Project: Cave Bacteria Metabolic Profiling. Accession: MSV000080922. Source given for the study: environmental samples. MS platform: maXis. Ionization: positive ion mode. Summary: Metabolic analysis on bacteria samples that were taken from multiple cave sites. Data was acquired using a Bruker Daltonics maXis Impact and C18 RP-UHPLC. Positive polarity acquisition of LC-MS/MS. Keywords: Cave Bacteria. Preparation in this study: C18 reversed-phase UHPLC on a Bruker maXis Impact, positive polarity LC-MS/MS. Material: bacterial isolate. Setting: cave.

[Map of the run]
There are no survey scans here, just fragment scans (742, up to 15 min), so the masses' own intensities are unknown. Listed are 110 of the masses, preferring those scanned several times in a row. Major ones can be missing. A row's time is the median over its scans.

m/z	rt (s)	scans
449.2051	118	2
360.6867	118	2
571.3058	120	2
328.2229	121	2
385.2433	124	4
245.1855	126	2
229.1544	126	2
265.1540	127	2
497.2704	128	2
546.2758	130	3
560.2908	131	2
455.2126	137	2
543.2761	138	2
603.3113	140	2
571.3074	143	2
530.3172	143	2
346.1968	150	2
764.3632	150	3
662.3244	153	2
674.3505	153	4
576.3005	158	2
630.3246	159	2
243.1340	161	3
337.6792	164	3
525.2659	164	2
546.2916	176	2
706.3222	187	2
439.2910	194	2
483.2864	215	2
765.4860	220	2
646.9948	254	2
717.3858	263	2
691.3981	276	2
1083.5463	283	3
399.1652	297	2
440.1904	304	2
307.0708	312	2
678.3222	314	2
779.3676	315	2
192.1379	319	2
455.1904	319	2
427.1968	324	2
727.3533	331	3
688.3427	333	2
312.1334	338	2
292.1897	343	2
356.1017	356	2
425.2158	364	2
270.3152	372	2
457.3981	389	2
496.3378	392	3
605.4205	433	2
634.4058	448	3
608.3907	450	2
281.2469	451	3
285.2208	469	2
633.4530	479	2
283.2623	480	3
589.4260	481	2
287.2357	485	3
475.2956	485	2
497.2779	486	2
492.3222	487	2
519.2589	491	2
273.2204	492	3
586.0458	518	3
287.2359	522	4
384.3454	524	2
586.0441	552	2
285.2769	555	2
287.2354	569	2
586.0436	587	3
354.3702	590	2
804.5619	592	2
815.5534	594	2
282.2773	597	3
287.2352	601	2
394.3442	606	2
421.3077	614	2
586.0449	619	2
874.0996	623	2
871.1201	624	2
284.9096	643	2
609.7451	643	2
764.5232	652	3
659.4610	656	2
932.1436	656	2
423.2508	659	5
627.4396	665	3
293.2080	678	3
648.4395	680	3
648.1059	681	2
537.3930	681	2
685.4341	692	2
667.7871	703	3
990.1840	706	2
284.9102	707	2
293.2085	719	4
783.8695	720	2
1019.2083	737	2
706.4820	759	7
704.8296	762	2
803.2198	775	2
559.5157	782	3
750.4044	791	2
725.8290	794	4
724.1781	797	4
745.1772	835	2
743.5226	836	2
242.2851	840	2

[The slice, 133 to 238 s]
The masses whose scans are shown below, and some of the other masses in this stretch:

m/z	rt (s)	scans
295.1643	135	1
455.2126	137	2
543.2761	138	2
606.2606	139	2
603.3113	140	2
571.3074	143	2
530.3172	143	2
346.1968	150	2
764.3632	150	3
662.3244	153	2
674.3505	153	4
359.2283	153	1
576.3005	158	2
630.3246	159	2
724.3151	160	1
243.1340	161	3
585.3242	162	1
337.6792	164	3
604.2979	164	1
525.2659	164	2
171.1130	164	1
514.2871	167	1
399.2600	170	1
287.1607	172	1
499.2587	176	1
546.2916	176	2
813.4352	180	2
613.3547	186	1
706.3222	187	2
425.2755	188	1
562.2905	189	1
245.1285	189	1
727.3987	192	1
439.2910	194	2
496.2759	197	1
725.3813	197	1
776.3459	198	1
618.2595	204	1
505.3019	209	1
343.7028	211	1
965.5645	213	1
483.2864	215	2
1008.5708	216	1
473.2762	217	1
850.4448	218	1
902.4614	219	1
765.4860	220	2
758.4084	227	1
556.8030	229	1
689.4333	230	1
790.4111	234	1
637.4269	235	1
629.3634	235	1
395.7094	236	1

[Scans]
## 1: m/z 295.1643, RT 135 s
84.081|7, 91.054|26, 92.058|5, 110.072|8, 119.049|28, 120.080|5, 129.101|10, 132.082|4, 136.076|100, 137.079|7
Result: H-Tyr-Leu-OH, CC(C)CC(NC(=O)C(N)Cc1ccc(O)cc1)C(=O)O or a close isomer (C15H22N2O4, [M+H]+). Confidence 0.90. Class: Carboxylic acids and derivatives.
Chance of each structure for C15H22N2O4 [M+H]+:
  0.38 H-Tyr-Leu-OH, CC(C)CC(NC(=O)C(N)Cc1ccc(O)cc1)C(=O)O
  0.09 H-Tyr-Ile-OH, CCC(C)C(NC(=O)C(N)Cc1ccc(O)cc1)C(=O)O
  0.53 something else
Assigned peaks:
  84.081 = C5H10N+
  91.054 = C7H7+
  119.049 = C8H7O+
  120.080 = C8H10N+
  129.101 = C6H13N2O+
  132.082 = C9H10N+
  136.076 = C8H10NO+

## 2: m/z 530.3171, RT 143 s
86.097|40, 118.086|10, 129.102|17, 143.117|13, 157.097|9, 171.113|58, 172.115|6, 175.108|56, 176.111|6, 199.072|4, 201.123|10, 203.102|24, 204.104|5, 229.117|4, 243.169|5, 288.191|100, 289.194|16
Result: Ion C24H44N5O8+, likely [M+H]+ of C24H43N5O8; structure open. Confidence 0.97.
Assigned peaks:
  86.097 = C5H12N+
  118.086 = C5H12NO2+
  129.102 = C6H13N2O+
  143.117 = C7H15N2O+
  157.097 = C7H13N2O2+
  171.113 = C8H15N2O2+
  175.108 = C7H15N2O3+
  199.072 = C8H11N2O4+
  201.123 = C9H17N2O3+
  203.102 = C8H15N2O4+
  229.117 = C10H17N2O4+
  243.169 = C12H23N2O3+
  288.191 = C13H26N3O4+

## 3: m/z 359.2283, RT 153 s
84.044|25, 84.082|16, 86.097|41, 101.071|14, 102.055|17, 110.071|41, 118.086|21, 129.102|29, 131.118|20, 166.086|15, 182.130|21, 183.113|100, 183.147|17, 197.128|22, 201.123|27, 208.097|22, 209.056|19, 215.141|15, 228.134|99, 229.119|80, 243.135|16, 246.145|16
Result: Ion C16H31N4O5+, likely [M+H]+ of C16H30N4O5; structure open. Confidence 0.96. Class: Carboxylic acids and derivatives.
Chance of each structure for C16H30N4O5 [M+H]+:
  0.18 Ile-Gln-Val, CCC(C)C(N)C(=O)NC(CCC(N)=O)C(=O)NC(C(=O)O)C(C)C
  0.09 Leu-Gln-Val, CC(C)CC(N)C(=O)NC(CCC(N)=O)C(=O)NC(C(=O)O)C(C)C
  0.73 something else
Assigned peaks:
  84.044 = C4H6NO+
  84.082 = C5H10N+
  86.097 = C5H12N+
  101.071 = C4H9N2O+
  102.055 = C4H8NO2+
  110.071 = C5H8N3+
  118.086 = C5H12NO2+
  129.102 = C6H13N2O+
  131.118 = C6H15N2O+
  166.086 = C9H12NO2+
  182.130 = C9H16N3O+
  183.113 = C9H15N2O2+
  197.128 = C10H17N2O2+
  201.123 = C9H17N2O3+
  228.134 = C10H18N3O3+
  229.119 = C10H17N2O4+
  243.135 = C11H19N2O4+
  246.145 = C10H20N3O4+

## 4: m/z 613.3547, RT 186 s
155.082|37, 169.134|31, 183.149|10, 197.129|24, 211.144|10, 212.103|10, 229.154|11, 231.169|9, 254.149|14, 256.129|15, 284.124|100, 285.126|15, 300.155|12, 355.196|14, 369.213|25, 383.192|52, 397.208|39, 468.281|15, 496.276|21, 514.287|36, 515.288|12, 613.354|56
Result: Ion C28H49N6O9+, likely [M+H]+ of C28H48N6O9; structure open. Confidence 0.93.
Assigned peaks:
  155.082 = C7H11N2O2+
  169.134 = C9H17N2O+
  183.149 = C10H19N2O+
  197.129 = C10H17N2O2+
  211.144 = C11H19N2O2+
  212.103 = C9H14N3O3+
  229.154 = C11H21N2O3+
  231.169 = C11H23N2O3+
  254.149 = C12H20N3O3+
  256.129 = C11H18N3O4+
  284.124 = C12H18N3O5+
  496.276 = C23H38N5O7+
  514.287 = C23H40N5O8+ (C5H9NO lost)
  613.354 = C28H49N6O9+ precursor

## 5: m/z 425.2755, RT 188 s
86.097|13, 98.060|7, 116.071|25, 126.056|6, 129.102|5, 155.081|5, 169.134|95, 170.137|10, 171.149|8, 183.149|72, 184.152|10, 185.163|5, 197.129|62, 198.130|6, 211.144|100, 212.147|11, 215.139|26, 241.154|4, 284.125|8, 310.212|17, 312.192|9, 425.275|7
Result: Ion C21H37N4O5+, likely [M+H]+ of C21H36N4O5; structure open. Confidence 0.98.
Chance of each structure for C21H36N4O5 [M+H]+:
  0.14 CC(C)CC(N)C(=O)N1CCCC1C(=O)NC(C(=O)N1CCCC1C(=O)O)C(C)C (in silico)
  0.04 CCC(C)C(N)C(=O)N1CCCC1C(=O)NC(C(=O)N1CCCC1C(=O)O)C(C)C (in silico)
  0.82 something else
Assigned peaks:
  86.097 = C5H12N+
  98.060 = C5H8NO+
  116.071 = C5H10NO2+
  126.056 = C6H8NO2+
  129.102 = C6H13N2O+
  155.081 = C7H11N2O2+
  169.134 = C9H17N2O+
  171.149 = C9H19N2O+
  183.149 = C10H19N2O+
  185.163 = C10H21N2O+
  197.129 = C10H17N2O2+
  211.144 = C11H19N2O2+
  215.139 = C10H19N2O3+
  284.125 = C12H18N3O5+
  310.212 = C16H28N3O3+
  312.192 = C15H26N3O4+
  425.275 = C21H37N4O5+ precursor

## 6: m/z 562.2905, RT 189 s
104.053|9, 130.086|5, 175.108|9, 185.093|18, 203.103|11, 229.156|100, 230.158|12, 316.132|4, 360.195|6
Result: Ion C24H44N5O8S+, likely [M+H]+ of C24H43N5O8S; structure open. Confidence 0.91.
Assigned peaks:
  104.053 = C4H10NS+
  130.086 = C6H12NO2+
  175.108 = C7H15N2O3+
  185.093 = C8H13N2O3+
  203.103 = C8H15N2O4+
  229.156 = C11H21N2O3+

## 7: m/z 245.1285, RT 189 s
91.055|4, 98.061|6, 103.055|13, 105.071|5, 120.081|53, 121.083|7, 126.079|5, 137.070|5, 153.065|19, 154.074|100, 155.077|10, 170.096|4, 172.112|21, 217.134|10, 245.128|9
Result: Composition C14H17N2O2+; not identified further. Confidence 1.00. Class: Carboxylic acids and derivatives.
Assigned peaks:
  91.055 = C7H7+
  98.061 = C5H8NO+
  103.055 = C8H7+
  105.071 = C8H9+
  120.081 = C8H10N+
  137.070 = C7H9N2O+
  153.065 = C7H9N2O2+ (C7H8 lost)
  170.096 = C12H12N+ (C2H5NO2 lost)
  172.112 = C12H14N+ (C2H3NO2 lost)
  217.134 = C13H17N2O+ (CO lost)
  245.128 = C14H17N2O2+ precursor

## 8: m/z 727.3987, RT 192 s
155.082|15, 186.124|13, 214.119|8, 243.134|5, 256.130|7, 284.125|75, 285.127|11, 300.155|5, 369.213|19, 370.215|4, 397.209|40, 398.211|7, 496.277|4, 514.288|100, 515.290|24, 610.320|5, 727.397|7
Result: Ion C32H55N8O11+, likely [M+H]+ of C32H54N8O11; structure open. Confidence 0.93.
Chance of each structure for C32H54N8O11 [M+H]+:
  0.08 CCC(C)C(NC(=O)C(CCC(=O)O)NC(=O)CNC(=O)C1CCCN1C(=O)C(NC(=O)C(N)CC(N)=O)C(C)C)C(=O)NC(C(=O)O)C(C)C (in silico)
  0.03 CC(C)CC(NC(=O)C(CCC(=O)O)NC(=O)CNC(=O)C1CCCN1C(=O)C(NC(=O)C(N)CC(N)=O)C(C)C)C(=O)NC(C(=O)O)C(C)C (in silico)
  0.89 something else
Assigned peaks:
  155.082 = C7H11N2O2+
  186.124 = C8H16N3O2+
  214.119 = C9H16N3O3+
  727.397 = C32H55N8O11+ precursor

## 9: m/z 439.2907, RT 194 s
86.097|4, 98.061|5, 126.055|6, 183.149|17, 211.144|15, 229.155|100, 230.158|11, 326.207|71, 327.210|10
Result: Ion C22H39N4O5+, likely [M+H]+ of C22H38N4O5; structure open. Confidence 0.98. Class: Polypeptides.
Chance of each structure for C22H38N4O5 [M+H]+:
  0.09 CC(C)CC(N)C(=O)N1CCCC1C(=O)N1CCCC1C(=O)NC(CC(C)C)C(=O)O
  0.07 CCC(C)C(N)C(=O)N1CCCC1C(=O)N1CCCC1C(=O)NC(CC(C)C)C(=O)O (in silico)
  0.04 CCC(C)C(NC(=O)C1CCCN1C(=O)C1CCCN1C(=O)C(N)CC(C)C)C(=O)O (in silico)
  0.04 CCC(C)C(N)C(=O)N1CCCC1C(=O)N1CCCC1C(=O)NC(C(=O)O)C(C)CC (in silico)
  0.76 something else
Assigned peaks:
  86.097 = C5H12N+
  98.061 = C5H8NO+
  126.055 = C6H8NO2+
  183.149 = C10H19N2O+
  211.144 = C11H19N2O2+
  229.155 = C11H21N2O3+
  326.207 = C16H28N3O4+

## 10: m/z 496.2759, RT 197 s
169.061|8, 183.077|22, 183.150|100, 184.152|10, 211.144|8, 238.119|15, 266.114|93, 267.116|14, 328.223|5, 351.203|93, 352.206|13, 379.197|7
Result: Ion C23H38N5O7+, likely [M+H]+ of C23H37N5O7; structure open. Confidence 0.99.
Chance of each structure for C23H37N5O7 [M+H]+:
  0.15 CCC(C)C(NC(=O)C1CCCN1C(=O)CNC(=O)C1CCC(=O)N1)C(=O)NC(C(=O)O)C(C)C (in silico)
  0.04 CC(C)CC(NC(=O)C1CCCN1C(=O)CNC(=O)C1CCC(=O)N1)C(=O)NC(C(=O)O)C(C)C (in silico)
  0.81 something else
Assigned peaks:
  169.061 = C7H9N2O3+
  183.077 = C8H11N2O3+
  183.150 = C10H19N2O+
  211.144 = C11H19N2O2+
  238.119 = C11H16N3O3+
  266.114 = C12H16N3O4+
  351.203 = C17H27N4O4+
  379.197 = C18H27N4O5+

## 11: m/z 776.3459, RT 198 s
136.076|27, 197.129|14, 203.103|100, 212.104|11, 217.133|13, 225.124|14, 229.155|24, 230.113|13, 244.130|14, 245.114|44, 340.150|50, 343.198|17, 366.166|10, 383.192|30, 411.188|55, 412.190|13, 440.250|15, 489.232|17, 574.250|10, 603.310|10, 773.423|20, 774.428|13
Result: Ion C35H50N7O13+, likely [M+H]+ of C35H49N7O13; structure open. Confidence 0.91. Class: Polypeptides.
Assigned peaks:
  136.076 = C8H10NO+
  197.129 = C10H17N2O2+
  212.104 = C9H14N3O3+
  217.133 = C13H17N2O+
  225.124 = C11H17N2O3+
  229.155 = C11H21N2O3+

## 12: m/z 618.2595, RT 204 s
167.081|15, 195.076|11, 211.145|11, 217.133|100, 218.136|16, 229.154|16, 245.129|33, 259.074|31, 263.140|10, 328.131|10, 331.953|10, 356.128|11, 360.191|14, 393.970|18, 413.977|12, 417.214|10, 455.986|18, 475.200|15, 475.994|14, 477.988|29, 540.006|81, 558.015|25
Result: Ion C29H40N5O8S+, likely [M+H]+ of C29H39N5O8S; structure open. Confidence 0.98.
Chance of each structure for C29H39N5O8S [M+H]+:
  0.20 CS(=O)CCC(NC(=O)C1CCC(=O)N1)C(=O)N1CCCC1C(=O)NC(Cc1ccccc1)C(=O)N1CCCC1C(=O)O (in silico)
  0.80 something else
Assigned peaks:
  167.081 = C8H11N2O2+
  195.076 = C9H11N2O3+
  211.145 = C11H19N2O2+
  217.133 = C13H17N2O+
  229.154 = C11H21N2O3+
  245.129 = C14H17N2O2+

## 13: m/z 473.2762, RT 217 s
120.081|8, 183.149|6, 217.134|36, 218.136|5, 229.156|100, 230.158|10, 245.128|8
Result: Ion C25H37N4O5+, likely [M+H]+ of C25H36N4O5; structure open. Confidence 1.00. Class: Polypeptides.
Chance of each structure for C25H36N4O5 [M+H]+:
  0.19 CCC(C)C(NC(=O)C1CCCN1C(=O)C(Cc1ccccc1)NC(=O)C1CCCN1)C(=O)O (in silico)
  0.03 CC(C)CC(NC(=O)C1CCCN1C(=O)C(Cc1ccccc1)NC(=O)C1CCCN1)C(=O)O (in silico)
  0.78 something else
Assigned peaks:
  120.081 = C8H10N+
  183.149 = C10H19N2O+
  217.134 = C13H17N2O+
  229.156 = C11H21N2O3+
  245.128 = C14H17N2O2+

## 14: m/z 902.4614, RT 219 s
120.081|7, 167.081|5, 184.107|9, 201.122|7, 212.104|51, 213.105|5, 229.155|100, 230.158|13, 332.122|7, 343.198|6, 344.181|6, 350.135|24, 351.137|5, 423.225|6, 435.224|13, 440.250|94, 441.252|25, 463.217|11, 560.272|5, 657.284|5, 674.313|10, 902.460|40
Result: [M+H]+ of C42H63N9O13; a weak lead is CCC(C)C(NC(=O)C1CCCN1C(=O)C(CC(N)=O)NC(=O)C1CCCN1C(=O)C(NC(=O)C(CC(=O)O)NC(=O)C(CO)NC(=O)C(N)Cc1ccccc1)C(C)CC)C(=O)O or something close to it. Confidence 0.51. Class: Peptidomimetics.
Chance of each structure for C42H63N9O13 [M+H]+:
  0.28 CCC(C)C(NC(=O)C1CCCN1C(=O)C(CC(N)=O)NC(=O)C1CCCN1C(=O)C(NC(=O)C(CC(=O)O)NC(=O)C(CO)NC(=O)C(N)Cc1ccccc1)C(C)CC)C(=O)O
  0.72 something else
Assigned peaks:
  120.081 = C8H10N+
  167.081 = C8H11N2O2+
  212.104 = C9H14N3O3+
  902.460 = C42H64N9O13+ precursor

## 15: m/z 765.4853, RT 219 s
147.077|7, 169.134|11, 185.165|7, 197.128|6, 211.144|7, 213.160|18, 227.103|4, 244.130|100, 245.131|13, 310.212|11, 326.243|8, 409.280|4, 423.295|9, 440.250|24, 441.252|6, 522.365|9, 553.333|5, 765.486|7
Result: Ion C37H65N8O9+, likely [M+H]+ of C37H64N8O9; structure open. Confidence 0.76.
Assigned peaks:
  147.077 = C5H11N2O3+
  169.134 = C9H17N2O+
  185.165 = C10H21N2O+
  197.128 = C10H17N2O2+
  211.144 = C11H19N2O2+
  213.160 = C11H21N2O2+
  765.486 = C37H65N8O9+ precursor

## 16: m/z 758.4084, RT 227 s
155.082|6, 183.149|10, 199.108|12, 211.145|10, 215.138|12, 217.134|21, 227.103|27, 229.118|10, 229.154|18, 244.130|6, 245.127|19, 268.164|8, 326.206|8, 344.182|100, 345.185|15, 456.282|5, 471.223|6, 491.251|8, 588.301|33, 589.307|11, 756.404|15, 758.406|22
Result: Ion C37H56N7O10+, likely [M+H]+ of C37H55N7O10; structure open. Confidence 0.84.
Chance of each structure for C37H55N7O10 [M+H]+:
  0.22 CC(NC(=O)C(N)C(C)C)C(=O)N1CCCC1C(=O)NC(Cc1ccccc1)C(=O)N1CCCC1C(=O)NC(CCC(=O)O)C(=O)NC(C(=O)O)C(C)C (in silico)
  0.78 something else
Assigned peaks:
  155.082 = C7H11N2O2+
  183.149 = C10H19N2O+
  199.108 = C9H15N2O3+
  211.145 = C11H19N2O2+
  215.138 = C10H19N2O3+
  217.134 = C13H17N2O+
  229.154 = C11H21N2O3+

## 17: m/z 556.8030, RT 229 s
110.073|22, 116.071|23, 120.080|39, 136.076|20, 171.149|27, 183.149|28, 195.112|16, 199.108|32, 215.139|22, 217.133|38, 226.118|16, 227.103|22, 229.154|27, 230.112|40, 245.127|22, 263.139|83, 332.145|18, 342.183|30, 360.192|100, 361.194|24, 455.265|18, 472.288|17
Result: By mass alone: 116.071 C5H10NO2+. No formula scored well. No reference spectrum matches.

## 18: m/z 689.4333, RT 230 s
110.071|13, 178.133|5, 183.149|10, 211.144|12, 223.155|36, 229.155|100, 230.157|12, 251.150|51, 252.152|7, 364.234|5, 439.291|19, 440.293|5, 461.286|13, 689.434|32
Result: Ion C34H57N8O7+, likely [M+H]+ of C34H56N8O7; structure open. Confidence 0.97.
Chance of each structure for C34H56N8O7 [M+H]+:
  0.28 CC(C)CC(NC(=O)C1CCCN1C(=O)C(CC(C)C)NC(=O)C1CCCN1C(=O)C(CC(C)C)NC(=O)C(N)Cc1cnc[nH]1)C(=O)O
  0.72 something else
Assigned peaks:
  110.071 = C5H8N3+
  178.133 = C10H16N3+
  183.149 = C10H19N2O+
  211.144 = C11H19N2O2+
  229.155 = C11H21N2O3+
  689.434 = C34H57N8O7+ precursor

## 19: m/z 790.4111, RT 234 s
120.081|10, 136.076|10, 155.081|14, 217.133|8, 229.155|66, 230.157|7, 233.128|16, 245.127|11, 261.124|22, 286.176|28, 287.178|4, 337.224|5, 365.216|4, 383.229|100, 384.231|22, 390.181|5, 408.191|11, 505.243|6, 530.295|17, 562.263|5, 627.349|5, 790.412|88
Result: Likely CCC(C)C(NC(=O)C1CCCN1C(=O)CNC(=O)C1CCCN1C(=O)C(Cc1ccccc1)NC(=O)C1CCCN1C(=O)C(N)Cc1ccc(O)cc1)C(=O)O or a close isomer (C41H55N7O9, [M+H]+). Confidence 0.72.
Assigned peaks:
  120.081 = C8H10N+
  136.076 = C8H10NO+
  155.081 = C7H11N2O2+
  217.133 = C13H17N2O+
  229.155 = C11H21N2O3+
  233.128 = C13H17N2O2+
  261.124 = C14H17N2O3+
  790.412 = C41H56N7O9+ precursor

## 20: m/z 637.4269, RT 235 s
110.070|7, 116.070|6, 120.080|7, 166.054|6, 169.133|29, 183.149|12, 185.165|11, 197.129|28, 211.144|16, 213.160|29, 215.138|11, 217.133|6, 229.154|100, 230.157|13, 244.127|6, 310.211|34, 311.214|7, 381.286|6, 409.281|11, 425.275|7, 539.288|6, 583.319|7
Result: Ion C32H57N6O7+, likely [M+H]+ of C32H56N6O7; structure open. Confidence 0.83.
Assigned peaks:
  110.070 = C5H8N3+
  116.070 = C5H10NO2+
  120.080 = C8H10N+
  169.133 = C9H17N2O+
  183.149 = C10H19N2O+
  185.165 = C10H21N2O+
  197.129 = C10H17N2O2+
  211.144 = C11H19N2O2+
  213.160 = C11H21N2O2+
  215.138 = C10H19N2O3+
  217.133 = C13H17N2O+
  229.154 = C11H21N2O3+

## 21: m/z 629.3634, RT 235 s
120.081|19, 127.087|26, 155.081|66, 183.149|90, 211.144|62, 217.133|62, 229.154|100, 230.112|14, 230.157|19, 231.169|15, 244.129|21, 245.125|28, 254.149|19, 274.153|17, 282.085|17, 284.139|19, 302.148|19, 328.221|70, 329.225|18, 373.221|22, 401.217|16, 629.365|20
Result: [M+H]+ of C32H48N6O7; a weak lead is CCC(C)C(NC(=O)C1CCCN1C(=O)C(Cc1ccccc1)NC(=O)C1CCCN1C(=O)CN)C(=O)NC(C(=O)O)C(C)C or something close to it. Confidence 0.51. Class: Polypeptides.
Chance of each structure for C32H48N6O7 [M+H]+:
  0.33 CCC(C)C(NC(=O)C1CCCN1C(=O)C(Cc1ccccc1)NC(=O)C1CCCN1C(=O)CN)C(=O)NC(C(=O)O)C(C)C
  0.04 CC(C)CC(NC(=O)C1CCCN1C(=O)C(Cc1ccccc1)NC(=O)C1CCCN1C(=O)CN)C(=O)NC(C(=O)O)C(C)C (in silico)
  0.63 something else
Assigned peaks:
  120.081 = C8H10N+
  127.087 = C6H11N2O+
  155.081 = C7H11N2O2+
  183.149 = C10H19N2O+
  211.144 = C11H19N2O2+
  217.133 = C13H17N2O+
  229.154 = C11H21N2O3+
  231.169 = C11H23N2O3+
  244.129 = C10H18N3O4+
  245.125 = C9H17N4O4+
  284.139 = C16H18N3O2+
  629.365 = C32H49N6O7+ precursor

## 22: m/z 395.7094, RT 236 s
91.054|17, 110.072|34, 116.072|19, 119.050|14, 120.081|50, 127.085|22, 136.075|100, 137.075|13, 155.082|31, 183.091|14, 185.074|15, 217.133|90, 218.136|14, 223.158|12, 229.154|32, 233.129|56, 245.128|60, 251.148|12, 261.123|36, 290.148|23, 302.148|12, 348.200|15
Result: By mass alone: 116.072 C5H10NO2+. No formula scored well. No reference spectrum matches.

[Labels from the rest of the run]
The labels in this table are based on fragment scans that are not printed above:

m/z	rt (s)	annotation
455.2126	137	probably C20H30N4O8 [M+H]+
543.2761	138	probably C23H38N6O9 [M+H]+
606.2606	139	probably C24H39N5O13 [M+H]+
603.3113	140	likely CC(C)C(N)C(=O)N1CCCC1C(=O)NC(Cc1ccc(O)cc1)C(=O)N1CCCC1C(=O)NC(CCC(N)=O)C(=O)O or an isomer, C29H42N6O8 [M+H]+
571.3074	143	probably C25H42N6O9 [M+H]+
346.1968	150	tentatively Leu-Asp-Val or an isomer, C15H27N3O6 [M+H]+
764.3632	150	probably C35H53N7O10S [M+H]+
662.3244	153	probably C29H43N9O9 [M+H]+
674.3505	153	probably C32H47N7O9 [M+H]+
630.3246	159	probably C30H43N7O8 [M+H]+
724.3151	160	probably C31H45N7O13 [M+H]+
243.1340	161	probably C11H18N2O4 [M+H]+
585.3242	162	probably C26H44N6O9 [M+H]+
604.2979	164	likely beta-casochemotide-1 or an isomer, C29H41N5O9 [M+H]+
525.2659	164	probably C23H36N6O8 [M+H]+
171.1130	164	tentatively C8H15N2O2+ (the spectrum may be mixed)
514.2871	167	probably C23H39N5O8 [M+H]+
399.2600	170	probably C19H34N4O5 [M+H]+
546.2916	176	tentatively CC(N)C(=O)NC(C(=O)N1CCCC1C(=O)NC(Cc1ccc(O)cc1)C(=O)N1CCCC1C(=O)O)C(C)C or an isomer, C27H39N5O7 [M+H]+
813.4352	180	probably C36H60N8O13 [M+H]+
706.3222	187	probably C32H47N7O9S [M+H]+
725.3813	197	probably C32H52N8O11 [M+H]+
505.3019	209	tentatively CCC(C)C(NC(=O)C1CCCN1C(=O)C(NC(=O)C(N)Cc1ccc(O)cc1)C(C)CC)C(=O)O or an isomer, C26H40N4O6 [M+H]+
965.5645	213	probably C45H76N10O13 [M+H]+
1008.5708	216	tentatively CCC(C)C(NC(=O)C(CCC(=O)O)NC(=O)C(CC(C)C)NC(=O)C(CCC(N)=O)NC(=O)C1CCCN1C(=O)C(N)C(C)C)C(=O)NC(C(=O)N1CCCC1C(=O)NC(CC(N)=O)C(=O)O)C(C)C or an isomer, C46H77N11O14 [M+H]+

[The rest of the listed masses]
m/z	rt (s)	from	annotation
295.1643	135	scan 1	H-Tyr-Leu-OH or an isomer, C15H22N2O4 [M+H]+
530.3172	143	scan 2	probably C24H43N5O8 [M+H]+
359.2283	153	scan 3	probably C16H30N4O5 [M+H]+
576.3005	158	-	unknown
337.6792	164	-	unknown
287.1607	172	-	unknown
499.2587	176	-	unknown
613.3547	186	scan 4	probably C28H48N6O9 [M+H]+
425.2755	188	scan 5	probably C21H36N4O5 [M+H]+
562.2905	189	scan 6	probably C24H43N5O8S [M+H]+
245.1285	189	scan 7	C14H17N2O2+
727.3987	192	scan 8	probably C32H54N8O11 [M+H]+
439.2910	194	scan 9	probably C22H38N4O5 [M+H]+
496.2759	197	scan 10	probably C23H37N5O7 [M+H]+
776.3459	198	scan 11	probably C35H49N7O13 [M+H]+
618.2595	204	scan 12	probably C29H39N5O8S [M+H]+
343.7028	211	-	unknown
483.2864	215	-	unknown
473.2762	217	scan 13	probably C25H36N4O5 [M+H]+
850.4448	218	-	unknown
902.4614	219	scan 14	tentatively CCC(C)C(NC(=O)C1CCCN1C(=O)C(CC(N)=O)NC(=O)C1CCCN1C(=O)C(NC(=O)C(CC(=O)O)NC(=O)C(CO)NC(=O)C(N)Cc1ccccc1)C(C)CC)C(=O)O or an isomer, C42H63N9O13 [M+H]+
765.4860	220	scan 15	probably C37H64N8O9 [M+H]+
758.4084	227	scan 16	probably C37H55N7O10 [M+H]+
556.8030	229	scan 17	unknown
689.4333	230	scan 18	probably C34H56N8O7 [M+H]+
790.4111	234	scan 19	likely CCC(C)C(NC(=O)C1CCCN1C(=O)CNC(=O)C1CCCN1C(=O)C(Cc1ccccc1)NC(=O)C1CCCN1C(=O)C(N)Cc1ccc(O)cc1)C(=O)O or an isomer, C41H55N7O9 [M+H]+
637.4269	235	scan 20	probably C32H56N6O7 [M+H]+
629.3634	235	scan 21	tentatively CCC(C)C(NC(=O)C1CCCN1C(=O)C(Cc1ccccc1)NC(=O)C1CCCN1C(=O)CN)C(=O)NC(C(=O)O)C(C)C or an isomer, C32H48N6O7 [M+H]+
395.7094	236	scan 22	unknown